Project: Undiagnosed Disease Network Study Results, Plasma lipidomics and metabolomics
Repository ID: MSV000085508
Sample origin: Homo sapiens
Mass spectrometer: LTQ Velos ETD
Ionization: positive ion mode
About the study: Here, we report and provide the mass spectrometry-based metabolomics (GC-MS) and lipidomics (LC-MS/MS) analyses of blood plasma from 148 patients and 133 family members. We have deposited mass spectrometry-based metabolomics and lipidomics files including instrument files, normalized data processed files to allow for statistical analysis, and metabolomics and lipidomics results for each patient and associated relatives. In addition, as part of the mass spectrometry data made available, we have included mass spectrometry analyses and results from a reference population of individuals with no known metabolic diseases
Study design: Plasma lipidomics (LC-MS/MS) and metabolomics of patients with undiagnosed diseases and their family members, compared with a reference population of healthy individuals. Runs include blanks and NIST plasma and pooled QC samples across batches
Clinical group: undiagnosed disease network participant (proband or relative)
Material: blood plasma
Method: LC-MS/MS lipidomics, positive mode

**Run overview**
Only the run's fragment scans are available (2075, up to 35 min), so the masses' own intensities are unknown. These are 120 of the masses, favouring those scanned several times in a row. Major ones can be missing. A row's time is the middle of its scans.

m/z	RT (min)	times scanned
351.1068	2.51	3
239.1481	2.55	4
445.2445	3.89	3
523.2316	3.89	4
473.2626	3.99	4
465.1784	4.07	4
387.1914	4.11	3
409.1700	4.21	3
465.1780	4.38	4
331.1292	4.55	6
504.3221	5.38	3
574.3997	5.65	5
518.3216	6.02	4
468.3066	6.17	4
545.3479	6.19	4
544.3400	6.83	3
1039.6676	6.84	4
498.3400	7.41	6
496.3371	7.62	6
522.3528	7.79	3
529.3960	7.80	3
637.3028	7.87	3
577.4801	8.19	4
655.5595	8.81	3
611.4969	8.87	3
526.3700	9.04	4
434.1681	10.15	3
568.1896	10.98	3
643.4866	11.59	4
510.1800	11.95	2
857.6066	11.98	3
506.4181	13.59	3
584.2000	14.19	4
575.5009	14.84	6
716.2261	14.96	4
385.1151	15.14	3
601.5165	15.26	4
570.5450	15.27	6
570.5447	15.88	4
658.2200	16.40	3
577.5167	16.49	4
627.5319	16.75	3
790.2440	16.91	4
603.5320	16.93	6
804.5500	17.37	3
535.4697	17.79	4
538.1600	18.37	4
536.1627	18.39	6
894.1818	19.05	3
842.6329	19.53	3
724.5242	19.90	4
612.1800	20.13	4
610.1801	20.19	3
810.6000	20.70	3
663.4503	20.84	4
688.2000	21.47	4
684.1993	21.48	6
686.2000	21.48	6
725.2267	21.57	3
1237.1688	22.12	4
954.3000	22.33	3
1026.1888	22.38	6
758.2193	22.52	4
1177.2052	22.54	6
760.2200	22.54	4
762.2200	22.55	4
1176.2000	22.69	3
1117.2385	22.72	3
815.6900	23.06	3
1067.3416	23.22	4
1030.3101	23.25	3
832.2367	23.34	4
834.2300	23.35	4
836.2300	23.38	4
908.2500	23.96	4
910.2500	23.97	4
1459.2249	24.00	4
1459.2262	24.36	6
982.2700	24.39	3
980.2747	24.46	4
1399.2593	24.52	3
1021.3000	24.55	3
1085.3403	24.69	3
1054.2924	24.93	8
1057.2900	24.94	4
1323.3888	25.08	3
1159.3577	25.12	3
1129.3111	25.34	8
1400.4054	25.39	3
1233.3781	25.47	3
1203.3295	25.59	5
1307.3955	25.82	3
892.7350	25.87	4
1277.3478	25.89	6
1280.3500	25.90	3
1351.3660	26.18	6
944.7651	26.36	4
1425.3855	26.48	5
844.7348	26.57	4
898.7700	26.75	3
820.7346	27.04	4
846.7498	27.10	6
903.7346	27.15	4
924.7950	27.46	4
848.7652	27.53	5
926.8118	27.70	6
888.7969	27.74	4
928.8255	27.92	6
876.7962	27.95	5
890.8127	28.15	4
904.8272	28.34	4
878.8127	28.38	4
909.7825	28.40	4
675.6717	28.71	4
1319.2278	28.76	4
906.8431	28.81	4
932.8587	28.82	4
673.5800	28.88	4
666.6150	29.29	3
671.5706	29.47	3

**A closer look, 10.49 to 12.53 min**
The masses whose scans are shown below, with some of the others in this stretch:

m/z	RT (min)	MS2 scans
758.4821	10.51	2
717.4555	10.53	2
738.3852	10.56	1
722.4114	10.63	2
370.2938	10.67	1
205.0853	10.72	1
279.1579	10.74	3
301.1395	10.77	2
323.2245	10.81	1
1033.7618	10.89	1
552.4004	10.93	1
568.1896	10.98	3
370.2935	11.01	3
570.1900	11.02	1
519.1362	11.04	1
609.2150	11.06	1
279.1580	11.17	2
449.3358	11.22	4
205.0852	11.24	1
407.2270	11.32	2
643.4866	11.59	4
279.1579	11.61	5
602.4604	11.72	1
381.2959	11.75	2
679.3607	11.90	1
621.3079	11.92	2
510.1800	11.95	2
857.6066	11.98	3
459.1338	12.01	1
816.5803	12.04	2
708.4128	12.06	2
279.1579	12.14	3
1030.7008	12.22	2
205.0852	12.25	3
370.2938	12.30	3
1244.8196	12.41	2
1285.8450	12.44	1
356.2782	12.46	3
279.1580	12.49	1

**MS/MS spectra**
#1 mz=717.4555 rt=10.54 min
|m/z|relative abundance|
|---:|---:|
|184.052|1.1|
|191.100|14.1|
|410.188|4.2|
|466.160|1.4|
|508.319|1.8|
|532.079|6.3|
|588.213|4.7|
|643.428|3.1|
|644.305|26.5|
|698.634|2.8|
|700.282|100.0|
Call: Best ion formula, uncertain: C42H61N4O6+. This scan alone may not settle the call. Much of the strong signal is not assigned to this ion.

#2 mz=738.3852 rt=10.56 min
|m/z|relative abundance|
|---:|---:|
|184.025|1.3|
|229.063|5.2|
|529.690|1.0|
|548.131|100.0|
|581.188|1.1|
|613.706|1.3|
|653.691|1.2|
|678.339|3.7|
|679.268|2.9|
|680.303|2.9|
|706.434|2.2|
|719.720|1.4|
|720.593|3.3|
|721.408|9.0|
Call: Best ion formula, uncertain: C42H57KN3O6+. Another ion of the same compound would help confirm this.

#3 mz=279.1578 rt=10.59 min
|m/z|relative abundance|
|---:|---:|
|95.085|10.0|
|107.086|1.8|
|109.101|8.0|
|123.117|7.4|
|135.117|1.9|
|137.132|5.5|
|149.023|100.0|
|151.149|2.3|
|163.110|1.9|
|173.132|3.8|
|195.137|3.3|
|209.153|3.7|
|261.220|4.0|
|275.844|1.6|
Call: Tentatively Dibutyl phthalate, CCCCOC(=O)c1ccccc1C(=O)OCCCC or a related isomer (C16H22O4, [M+H]+). Confidence 0.50. Class: Benzene and substituted derivatives.
Annotated peaks: 149.023 C8H5O3+; 137.132 C10H17+; 123.117 C9H15+; 109.101 C8H13+; 95.085 C7H11+

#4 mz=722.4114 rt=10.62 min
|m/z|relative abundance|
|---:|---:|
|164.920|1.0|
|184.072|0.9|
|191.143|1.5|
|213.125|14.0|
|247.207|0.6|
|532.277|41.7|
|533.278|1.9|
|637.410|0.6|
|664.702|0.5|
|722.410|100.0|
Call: Tentatively Antioxidant TH-1790, Cc1cc(C(C)(C)C)c(O)c(C)c1Cn1c(=O)n(Cc2c(C)cc(C(C)(C)C)c(O)c2C)c(=O)n(Cc2c(C)cc(C(C)(C)C)c(O)c2C)c1=O (C42H57N3O6, [M+Na]+). Confidence 0.57. Class: Benzene and substituted derivatives.
Chance of each structure for C42H57N3O6 [M+Na]+: 0.57 Antioxidant TH-1790, Cc1cc(C(C)(C)C)c(O)c(C)c1Cn1c(=O)n(Cc2c(C)cc(C(C)(C)C)c(O)c2C)c(=O)n(Cc2c(C)cc(C(C)(C)C)c(O)c2C)c1=O; 0.04 CCc1cc(Cn2c(=O)n(Cc3cc(CC)c(O)c(C(C)(C)C)c3)c(=O)n(Cc3cc(CC)c(O)c(C(C)(C)C)c3)c2=O)cc(C(C)(C)C)c1O; 0.04 CC(C)c1cc(Cn2c(=O)n(Cc3cc(C(C)C)c(O)c(C(C)C)c3)c(=O)n(Cc3cc(C(C)C)c(O)c(C(C)C)c3)c2=O)cc(C(C)C)c1O; 0.35 other
Annotated peaks: 722.410 C42H57N3NaO6+ precursor; 213.125 C13H18NaO+

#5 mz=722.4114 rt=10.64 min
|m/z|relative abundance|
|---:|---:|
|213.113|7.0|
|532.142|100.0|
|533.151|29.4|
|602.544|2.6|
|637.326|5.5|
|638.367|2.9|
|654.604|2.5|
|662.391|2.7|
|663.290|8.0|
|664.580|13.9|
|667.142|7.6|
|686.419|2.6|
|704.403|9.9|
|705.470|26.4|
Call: Best ion formula, uncertain: C42H57N3NaO6+. This scan alone may not settle the call.

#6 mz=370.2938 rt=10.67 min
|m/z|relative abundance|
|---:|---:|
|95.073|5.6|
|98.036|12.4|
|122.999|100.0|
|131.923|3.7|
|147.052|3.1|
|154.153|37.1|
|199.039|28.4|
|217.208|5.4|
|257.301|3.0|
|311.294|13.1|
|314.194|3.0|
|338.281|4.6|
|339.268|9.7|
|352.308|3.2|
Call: Best ion formula, uncertain: C21H40NO4+. This scan alone may not settle the call.

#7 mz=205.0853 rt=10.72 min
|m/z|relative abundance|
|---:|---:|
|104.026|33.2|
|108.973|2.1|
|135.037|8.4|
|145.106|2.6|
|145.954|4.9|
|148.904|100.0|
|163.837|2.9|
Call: Best ion formula, uncertain: C12H13O3+. This scan alone may not settle the call. Much of the strong signal is not assigned to this ion.

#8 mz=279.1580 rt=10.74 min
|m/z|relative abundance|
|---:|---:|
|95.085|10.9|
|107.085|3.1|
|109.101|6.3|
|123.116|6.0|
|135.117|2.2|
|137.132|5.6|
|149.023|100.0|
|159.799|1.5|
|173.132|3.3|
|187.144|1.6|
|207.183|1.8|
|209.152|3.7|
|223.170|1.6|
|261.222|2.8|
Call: Tentatively Dibutyl phthalate, CCCCOC(=O)c1ccccc1C(=O)OCCCC or a related isomer (C16H22O4, [M+H]+). Confidence 0.51. Class: Benzene and substituted derivatives.
Annotated peaks: 149.023 C8H5O3+; 137.132 C10H17+; 123.116 C9H15+; 109.101 C8H13+; 95.085 C7H11+

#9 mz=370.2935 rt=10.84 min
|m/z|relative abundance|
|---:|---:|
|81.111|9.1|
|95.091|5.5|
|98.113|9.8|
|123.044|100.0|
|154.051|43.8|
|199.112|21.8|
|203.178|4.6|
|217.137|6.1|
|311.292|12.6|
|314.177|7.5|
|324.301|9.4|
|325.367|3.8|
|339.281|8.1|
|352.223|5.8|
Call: The ion is C21H40NO4+. Confidence 0.91.
Annotated peaks: 311.292 C20H39O2+ (CHNO2 lost); 203.178 C15H23+; 199.112 C14H15O+; 123.044 C7H7O2+

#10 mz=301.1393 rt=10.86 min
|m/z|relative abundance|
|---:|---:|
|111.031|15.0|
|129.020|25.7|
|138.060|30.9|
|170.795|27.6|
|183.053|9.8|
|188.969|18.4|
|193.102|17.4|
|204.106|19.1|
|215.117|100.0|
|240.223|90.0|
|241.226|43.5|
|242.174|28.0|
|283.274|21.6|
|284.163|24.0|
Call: Best ion formula, uncertain: C16H22NaO4+. This scan alone may not settle the call.

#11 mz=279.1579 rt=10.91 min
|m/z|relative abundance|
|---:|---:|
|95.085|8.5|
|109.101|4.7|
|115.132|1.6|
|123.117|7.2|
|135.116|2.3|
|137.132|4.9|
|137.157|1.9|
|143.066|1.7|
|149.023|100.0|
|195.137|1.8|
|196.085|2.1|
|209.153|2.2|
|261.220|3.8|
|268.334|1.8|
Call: Ion C16H23O4+, likely [M+H]+ of C16H22O4; structure open. Confidence 0.97. Class: Benzene and substituted derivatives.
Annotated peaks: 149.023 C8H5O3+; 137.132 C10H17+; 123.117 C9H15+; 109.101 C8H13+; 95.085 C7H11+

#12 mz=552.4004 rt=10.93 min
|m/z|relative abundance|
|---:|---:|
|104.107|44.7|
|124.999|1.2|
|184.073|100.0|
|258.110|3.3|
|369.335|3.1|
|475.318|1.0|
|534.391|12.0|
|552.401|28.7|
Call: [M+H]+ of LPC 20:0, C28H58NO7P (rule-based lipid annotation).
Annotated peaks: 552.401 C28H59NO7P+ precursor; 534.391 C28H57NO6P+ (H2O lost); 184.073 C5H15NO4P+; 104.107 C5H14NO+

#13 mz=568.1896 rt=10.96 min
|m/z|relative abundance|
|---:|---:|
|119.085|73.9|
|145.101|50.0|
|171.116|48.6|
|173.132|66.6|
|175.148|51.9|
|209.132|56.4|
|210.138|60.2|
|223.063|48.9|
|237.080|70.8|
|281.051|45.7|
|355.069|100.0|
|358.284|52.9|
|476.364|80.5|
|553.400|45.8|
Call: Small ions: 173.132 C13H17+, 171.116 C13H15+, 145.101 C11H13+, 119.085 C9H11+.

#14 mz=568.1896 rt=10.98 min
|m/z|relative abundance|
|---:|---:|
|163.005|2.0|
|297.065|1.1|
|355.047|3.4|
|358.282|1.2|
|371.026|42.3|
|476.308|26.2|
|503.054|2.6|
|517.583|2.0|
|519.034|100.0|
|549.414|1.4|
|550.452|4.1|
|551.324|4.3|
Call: Likely siloxane background ion. This scan alone may not settle the call. Confidence 0.93.

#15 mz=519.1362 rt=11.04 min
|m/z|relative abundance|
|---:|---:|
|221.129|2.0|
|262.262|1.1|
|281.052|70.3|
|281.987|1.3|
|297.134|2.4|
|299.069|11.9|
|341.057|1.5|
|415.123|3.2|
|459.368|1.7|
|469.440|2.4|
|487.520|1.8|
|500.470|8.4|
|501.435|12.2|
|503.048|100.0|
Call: Likely siloxane background ion. This scan alone may not settle the call. Confidence 0.93.

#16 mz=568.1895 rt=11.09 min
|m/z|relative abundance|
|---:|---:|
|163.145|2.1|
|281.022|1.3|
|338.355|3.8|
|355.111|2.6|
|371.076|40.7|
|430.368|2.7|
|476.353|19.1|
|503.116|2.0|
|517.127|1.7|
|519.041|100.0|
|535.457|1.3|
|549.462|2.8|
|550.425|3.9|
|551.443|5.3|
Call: Likely siloxane background ion. This scan alone may not settle the call. Confidence 0.93.

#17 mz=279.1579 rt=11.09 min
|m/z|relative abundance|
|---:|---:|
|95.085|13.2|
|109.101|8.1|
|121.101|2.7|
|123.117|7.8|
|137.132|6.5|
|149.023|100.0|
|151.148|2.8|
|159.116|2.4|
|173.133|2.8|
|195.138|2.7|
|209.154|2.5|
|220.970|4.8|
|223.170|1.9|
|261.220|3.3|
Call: Tentatively Dibutyl phthalate, CCCCOC(=O)c1ccccc1C(=O)OCCCC or a related isomer (C16H22O4, [M+H]+). Confidence 0.50. Class: Benzene and substituted derivatives.
Annotated peaks: 149.023 C8H5O3+; 137.132 C10H17+; 123.117 C9H15+; 109.101 C8H13+; 95.085 C7H11+

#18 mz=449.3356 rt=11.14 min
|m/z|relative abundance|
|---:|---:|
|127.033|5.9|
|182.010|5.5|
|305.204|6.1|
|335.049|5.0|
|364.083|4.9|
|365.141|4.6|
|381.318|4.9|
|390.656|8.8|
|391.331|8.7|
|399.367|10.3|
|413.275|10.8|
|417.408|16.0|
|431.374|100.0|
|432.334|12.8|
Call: Best ion formula, uncertain: C26H45N2O4+. This scan alone may not settle the call. Much of the strong signal is not assigned to this ion.

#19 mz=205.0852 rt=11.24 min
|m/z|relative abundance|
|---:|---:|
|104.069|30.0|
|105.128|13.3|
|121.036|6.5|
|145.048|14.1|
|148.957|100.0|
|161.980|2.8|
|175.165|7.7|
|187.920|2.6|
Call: Best ion formula, uncertain: C12H13O3+. This scan alone may not settle the call. Much of the strong signal is not assigned to this ion.

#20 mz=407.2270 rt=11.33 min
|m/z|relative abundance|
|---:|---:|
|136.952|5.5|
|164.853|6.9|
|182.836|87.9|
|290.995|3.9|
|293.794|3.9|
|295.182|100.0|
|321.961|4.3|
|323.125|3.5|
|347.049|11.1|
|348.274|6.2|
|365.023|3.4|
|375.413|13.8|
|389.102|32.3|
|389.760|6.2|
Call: Best ion formula, uncertain: C20H39O4S2+. This scan alone may not settle the call. Much of the strong signal is not assigned to this ion.

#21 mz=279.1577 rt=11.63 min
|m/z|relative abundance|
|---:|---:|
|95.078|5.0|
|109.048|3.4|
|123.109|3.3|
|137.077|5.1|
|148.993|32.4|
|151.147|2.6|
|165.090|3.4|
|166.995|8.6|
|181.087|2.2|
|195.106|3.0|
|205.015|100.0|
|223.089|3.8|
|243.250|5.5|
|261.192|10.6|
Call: The ion is C16H23O4+. This scan alone may not settle the call. Much of the strong signal is not assigned to this ion.

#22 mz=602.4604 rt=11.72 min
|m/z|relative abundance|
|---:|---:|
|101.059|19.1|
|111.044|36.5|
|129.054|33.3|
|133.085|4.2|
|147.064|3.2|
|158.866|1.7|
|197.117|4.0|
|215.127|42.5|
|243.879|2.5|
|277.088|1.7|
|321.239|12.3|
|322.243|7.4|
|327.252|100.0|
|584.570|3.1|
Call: Ion C33H64NO8+, likely [M+NH4]+ of C33H60O8; structure open. Confidence 0.92.
Chance of each structure for C33H60O8 [M+NH4]+: 0.11 CCCCC(CC)COC(=O)CCCCC(=O)OCC(C)(C)COC(=O)CCCCC(=O)OCC(CC)CCCC (in silico); 0.89 other
Annotated peaks: 327.252 C19H35O4+; 215.127 C11H19O4+; 197.117 C11H17O3+; 129.054 C6H9O3+; 111.044 C6H7O2+; 101.059 C5H9O2+

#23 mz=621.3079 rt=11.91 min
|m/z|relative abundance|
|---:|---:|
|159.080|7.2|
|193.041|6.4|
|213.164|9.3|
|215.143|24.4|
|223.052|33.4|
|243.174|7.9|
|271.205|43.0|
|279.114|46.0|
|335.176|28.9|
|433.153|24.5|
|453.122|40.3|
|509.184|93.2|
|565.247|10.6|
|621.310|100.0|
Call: Ion C33H51O7P2+, likely [M+H]+ of C33H50O7P2; structure open. Confidence 0.96. Class: Benzene and substituted derivatives.
Annotated peaks: 621.310 C33H51O7P2+ precursor; 565.247 C29H43O7P2+ (C4H8 lost); 509.184 C25H35O7P2+; 453.122 C21H27O7P2+; 433.153 C19H31O7P2+; 335.176 C19H28O3P+; 279.114 C15H20O3P+; 271.205 C19H27O+; 243.174 C17H23O+; 223.052 C11H12O3P+; 215.143 C15H19O+; 213.164 C16H21+; 159.080 C11H11O+

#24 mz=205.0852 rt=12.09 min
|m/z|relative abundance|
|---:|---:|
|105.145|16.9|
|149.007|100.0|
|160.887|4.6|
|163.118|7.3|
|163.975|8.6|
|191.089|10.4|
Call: Best ion formula, uncertain: C12H13O3+. This scan alone may not settle the call. Much of the strong signal is not assigned to this ion.

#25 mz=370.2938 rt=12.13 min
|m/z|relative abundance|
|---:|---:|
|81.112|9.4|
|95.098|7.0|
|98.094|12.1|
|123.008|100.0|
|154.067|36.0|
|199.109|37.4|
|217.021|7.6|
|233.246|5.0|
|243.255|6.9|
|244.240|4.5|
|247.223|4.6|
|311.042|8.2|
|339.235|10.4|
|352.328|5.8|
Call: Best ion formula, uncertain: C21H40NO4+. Confidence 0.54.

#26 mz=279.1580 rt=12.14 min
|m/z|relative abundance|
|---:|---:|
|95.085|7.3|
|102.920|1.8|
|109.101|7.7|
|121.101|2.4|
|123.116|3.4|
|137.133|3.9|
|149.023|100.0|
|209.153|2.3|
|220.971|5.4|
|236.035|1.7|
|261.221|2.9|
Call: Tentatively Dibutyl phthalate, CCCCOC(=O)c1ccccc1C(=O)OCCCC or a related isomer (C16H22O4, [M+H]+). Confidence 0.51. Class: Benzene and substituted derivatives.
Annotated peaks: 149.023 C8H5O3+; 109.101 C8H13+; 95.085 C7H11+

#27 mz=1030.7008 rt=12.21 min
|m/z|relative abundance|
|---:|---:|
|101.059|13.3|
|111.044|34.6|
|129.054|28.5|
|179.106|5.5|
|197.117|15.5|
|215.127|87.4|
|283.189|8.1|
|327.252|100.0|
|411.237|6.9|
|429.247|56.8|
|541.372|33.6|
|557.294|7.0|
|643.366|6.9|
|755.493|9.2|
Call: Small ions: 129.054 C6H9O3+, 111.044 C6H7O2+, 101.059 C5H9O2+.

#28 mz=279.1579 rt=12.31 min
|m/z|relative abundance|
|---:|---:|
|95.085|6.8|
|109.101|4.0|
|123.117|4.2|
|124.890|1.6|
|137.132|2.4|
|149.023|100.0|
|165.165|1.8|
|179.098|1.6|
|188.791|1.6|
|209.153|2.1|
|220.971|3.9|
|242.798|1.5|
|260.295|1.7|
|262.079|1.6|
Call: Tentatively Dibutyl phthalate, CCCCOC(=O)c1ccccc1C(=O)OCCCC or a related isomer (C16H22O4, [M+H]+). Confidence 0.51. Class: Benzene and substituted derivatives.
Annotated peaks: 149.023 C8H5O3+; 123.117 C9H15+; 109.101 C8H13+; 95.085 C7H11+

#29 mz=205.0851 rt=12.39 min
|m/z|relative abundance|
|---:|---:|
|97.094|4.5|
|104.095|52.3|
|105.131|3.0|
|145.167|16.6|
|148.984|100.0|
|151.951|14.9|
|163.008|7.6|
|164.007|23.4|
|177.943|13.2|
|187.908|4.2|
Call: Best ion formula, uncertain: C12H13O3+. This scan alone may not settle the call. Much of the strong signal is not assigned to this ion.

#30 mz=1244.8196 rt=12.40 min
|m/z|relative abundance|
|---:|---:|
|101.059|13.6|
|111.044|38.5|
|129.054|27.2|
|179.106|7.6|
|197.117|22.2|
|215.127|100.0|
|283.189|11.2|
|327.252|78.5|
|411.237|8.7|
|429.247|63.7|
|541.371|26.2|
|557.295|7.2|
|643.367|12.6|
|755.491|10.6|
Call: Small ions: 129.054 C6H9O3+, 111.044 C6H7O2+.

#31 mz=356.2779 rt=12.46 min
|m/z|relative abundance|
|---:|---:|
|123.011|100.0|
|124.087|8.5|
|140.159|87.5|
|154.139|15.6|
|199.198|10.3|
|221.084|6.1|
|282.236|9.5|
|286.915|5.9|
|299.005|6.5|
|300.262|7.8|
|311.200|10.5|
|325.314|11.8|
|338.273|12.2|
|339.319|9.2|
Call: Best ion formula, uncertain: C20H38NO4+. Much of the strong signal is not assigned to this ion.

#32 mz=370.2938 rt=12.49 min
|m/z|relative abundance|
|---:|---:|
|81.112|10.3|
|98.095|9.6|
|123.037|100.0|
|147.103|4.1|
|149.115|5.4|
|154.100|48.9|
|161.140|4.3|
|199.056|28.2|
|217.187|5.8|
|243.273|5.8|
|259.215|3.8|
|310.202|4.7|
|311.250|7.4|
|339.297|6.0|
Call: Best ion formula, uncertain: C21H40NO4+. This scan alone may not settle the call.

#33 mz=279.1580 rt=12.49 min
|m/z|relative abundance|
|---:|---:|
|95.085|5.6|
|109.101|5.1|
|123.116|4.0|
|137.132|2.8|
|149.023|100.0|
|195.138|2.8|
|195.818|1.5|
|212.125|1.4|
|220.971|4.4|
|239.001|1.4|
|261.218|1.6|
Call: Tentatively Dibutyl phthalate, CCCCOC(=O)c1ccccc1C(=O)OCCCC or a related isomer (C16H22O4, [M+H]+). Confidence 0.51. Class: Benzene and substituted derivatives.
Annotated peaks: 149.023 C8H5O3+; 123.116 C9H15+; 109.101 C8H13+; 95.085 C7H11+

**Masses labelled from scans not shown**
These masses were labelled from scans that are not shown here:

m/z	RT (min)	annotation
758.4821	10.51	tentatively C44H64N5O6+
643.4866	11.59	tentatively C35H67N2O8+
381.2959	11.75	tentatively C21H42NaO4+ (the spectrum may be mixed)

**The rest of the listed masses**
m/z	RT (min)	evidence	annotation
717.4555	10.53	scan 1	tentatively C42H61N4O6+ (the spectrum may be mixed)
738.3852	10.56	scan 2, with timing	probably [M+K]+ of the molecule that gives 722.4114 (tentatively Antioxidant TH-1790), usually a lab contaminant
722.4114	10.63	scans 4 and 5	tentatively Antioxidant TH-1790, C42H57N3O6 [M+Na]+, usually a lab contaminant
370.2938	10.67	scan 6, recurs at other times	tentatively C21H40NO4+ (perhaps background, or a peak's tail)
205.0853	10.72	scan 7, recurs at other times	tentatively C12H13O3+ (the spectrum may be mixed) (perhaps background, or a peak's tail)
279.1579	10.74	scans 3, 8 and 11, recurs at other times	tentatively Dibutyl phthalate or an isomer, C16H22O4 [M+H]+, usually a lab contaminant (perhaps background, or a peak's tail)
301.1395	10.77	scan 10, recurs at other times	tentatively C16H22NaO4+ (perhaps background, or a peak's tail)
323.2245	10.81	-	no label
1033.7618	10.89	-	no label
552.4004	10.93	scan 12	LPC 20:0, C28H58NO7P [M+H]+
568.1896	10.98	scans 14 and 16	probably a siloxane background ion
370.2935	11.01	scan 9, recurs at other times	C21H40NO4+ (perhaps background, or a peak's tail)
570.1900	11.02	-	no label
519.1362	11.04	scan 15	probably a siloxane background ion
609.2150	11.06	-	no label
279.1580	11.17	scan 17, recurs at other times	tentatively Dibutyl phthalate or an isomer, C16H22O4 [M+H]+, usually a lab contaminant (perhaps background, or a peak's tail)
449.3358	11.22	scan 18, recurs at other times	tentatively C26H45N2O4+ (the spectrum may be mixed) (perhaps background, or a peak's tail)
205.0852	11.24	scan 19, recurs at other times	tentatively C12H13O3+ (the spectrum may be mixed) (perhaps background, or a peak's tail)
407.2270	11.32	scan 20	tentatively C20H39O4S2+ (the spectrum may be mixed)
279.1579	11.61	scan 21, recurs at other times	probably C16H23O4+ (the spectrum may be mixed) (perhaps background, or a peak's tail)
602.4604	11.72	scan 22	probably C33H60O8 [M+NH4]+
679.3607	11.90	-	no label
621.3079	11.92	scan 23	probably C33H50O7P2 [M+H]+
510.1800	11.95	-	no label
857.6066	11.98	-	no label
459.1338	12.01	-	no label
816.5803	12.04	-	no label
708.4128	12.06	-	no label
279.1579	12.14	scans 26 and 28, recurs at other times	tentatively Dibutyl phthalate or an isomer, C16H22O4 [M+H]+, usually a lab contaminant (perhaps background, or a peak's tail)
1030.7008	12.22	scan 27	no label
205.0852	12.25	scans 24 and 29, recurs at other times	tentatively C12H13O3+ (the spectrum may be mixed) (perhaps background, or a peak's tail)
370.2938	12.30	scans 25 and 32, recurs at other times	tentatively C21H40NO4+ (perhaps background, or a peak's tail)
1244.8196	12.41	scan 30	no label
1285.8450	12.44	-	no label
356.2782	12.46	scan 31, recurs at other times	tentatively C20H38NO4+ (the spectrum may be mixed) (perhaps background, or a peak's tail)
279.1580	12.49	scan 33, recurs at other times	tentatively Dibutyl phthalate or an isomer, C16H22O4 [M+H]+, usually a lab contaminant (perhaps background, or a peak's tail)

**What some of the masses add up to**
- At 10.63 min, 2 masses probably come from one molecule, tentatively Antioxidant TH-1790 (C42H57N3O6), usually a lab contaminant: 722.4114 [M+Na]+ and 738.3852 [M+K]+.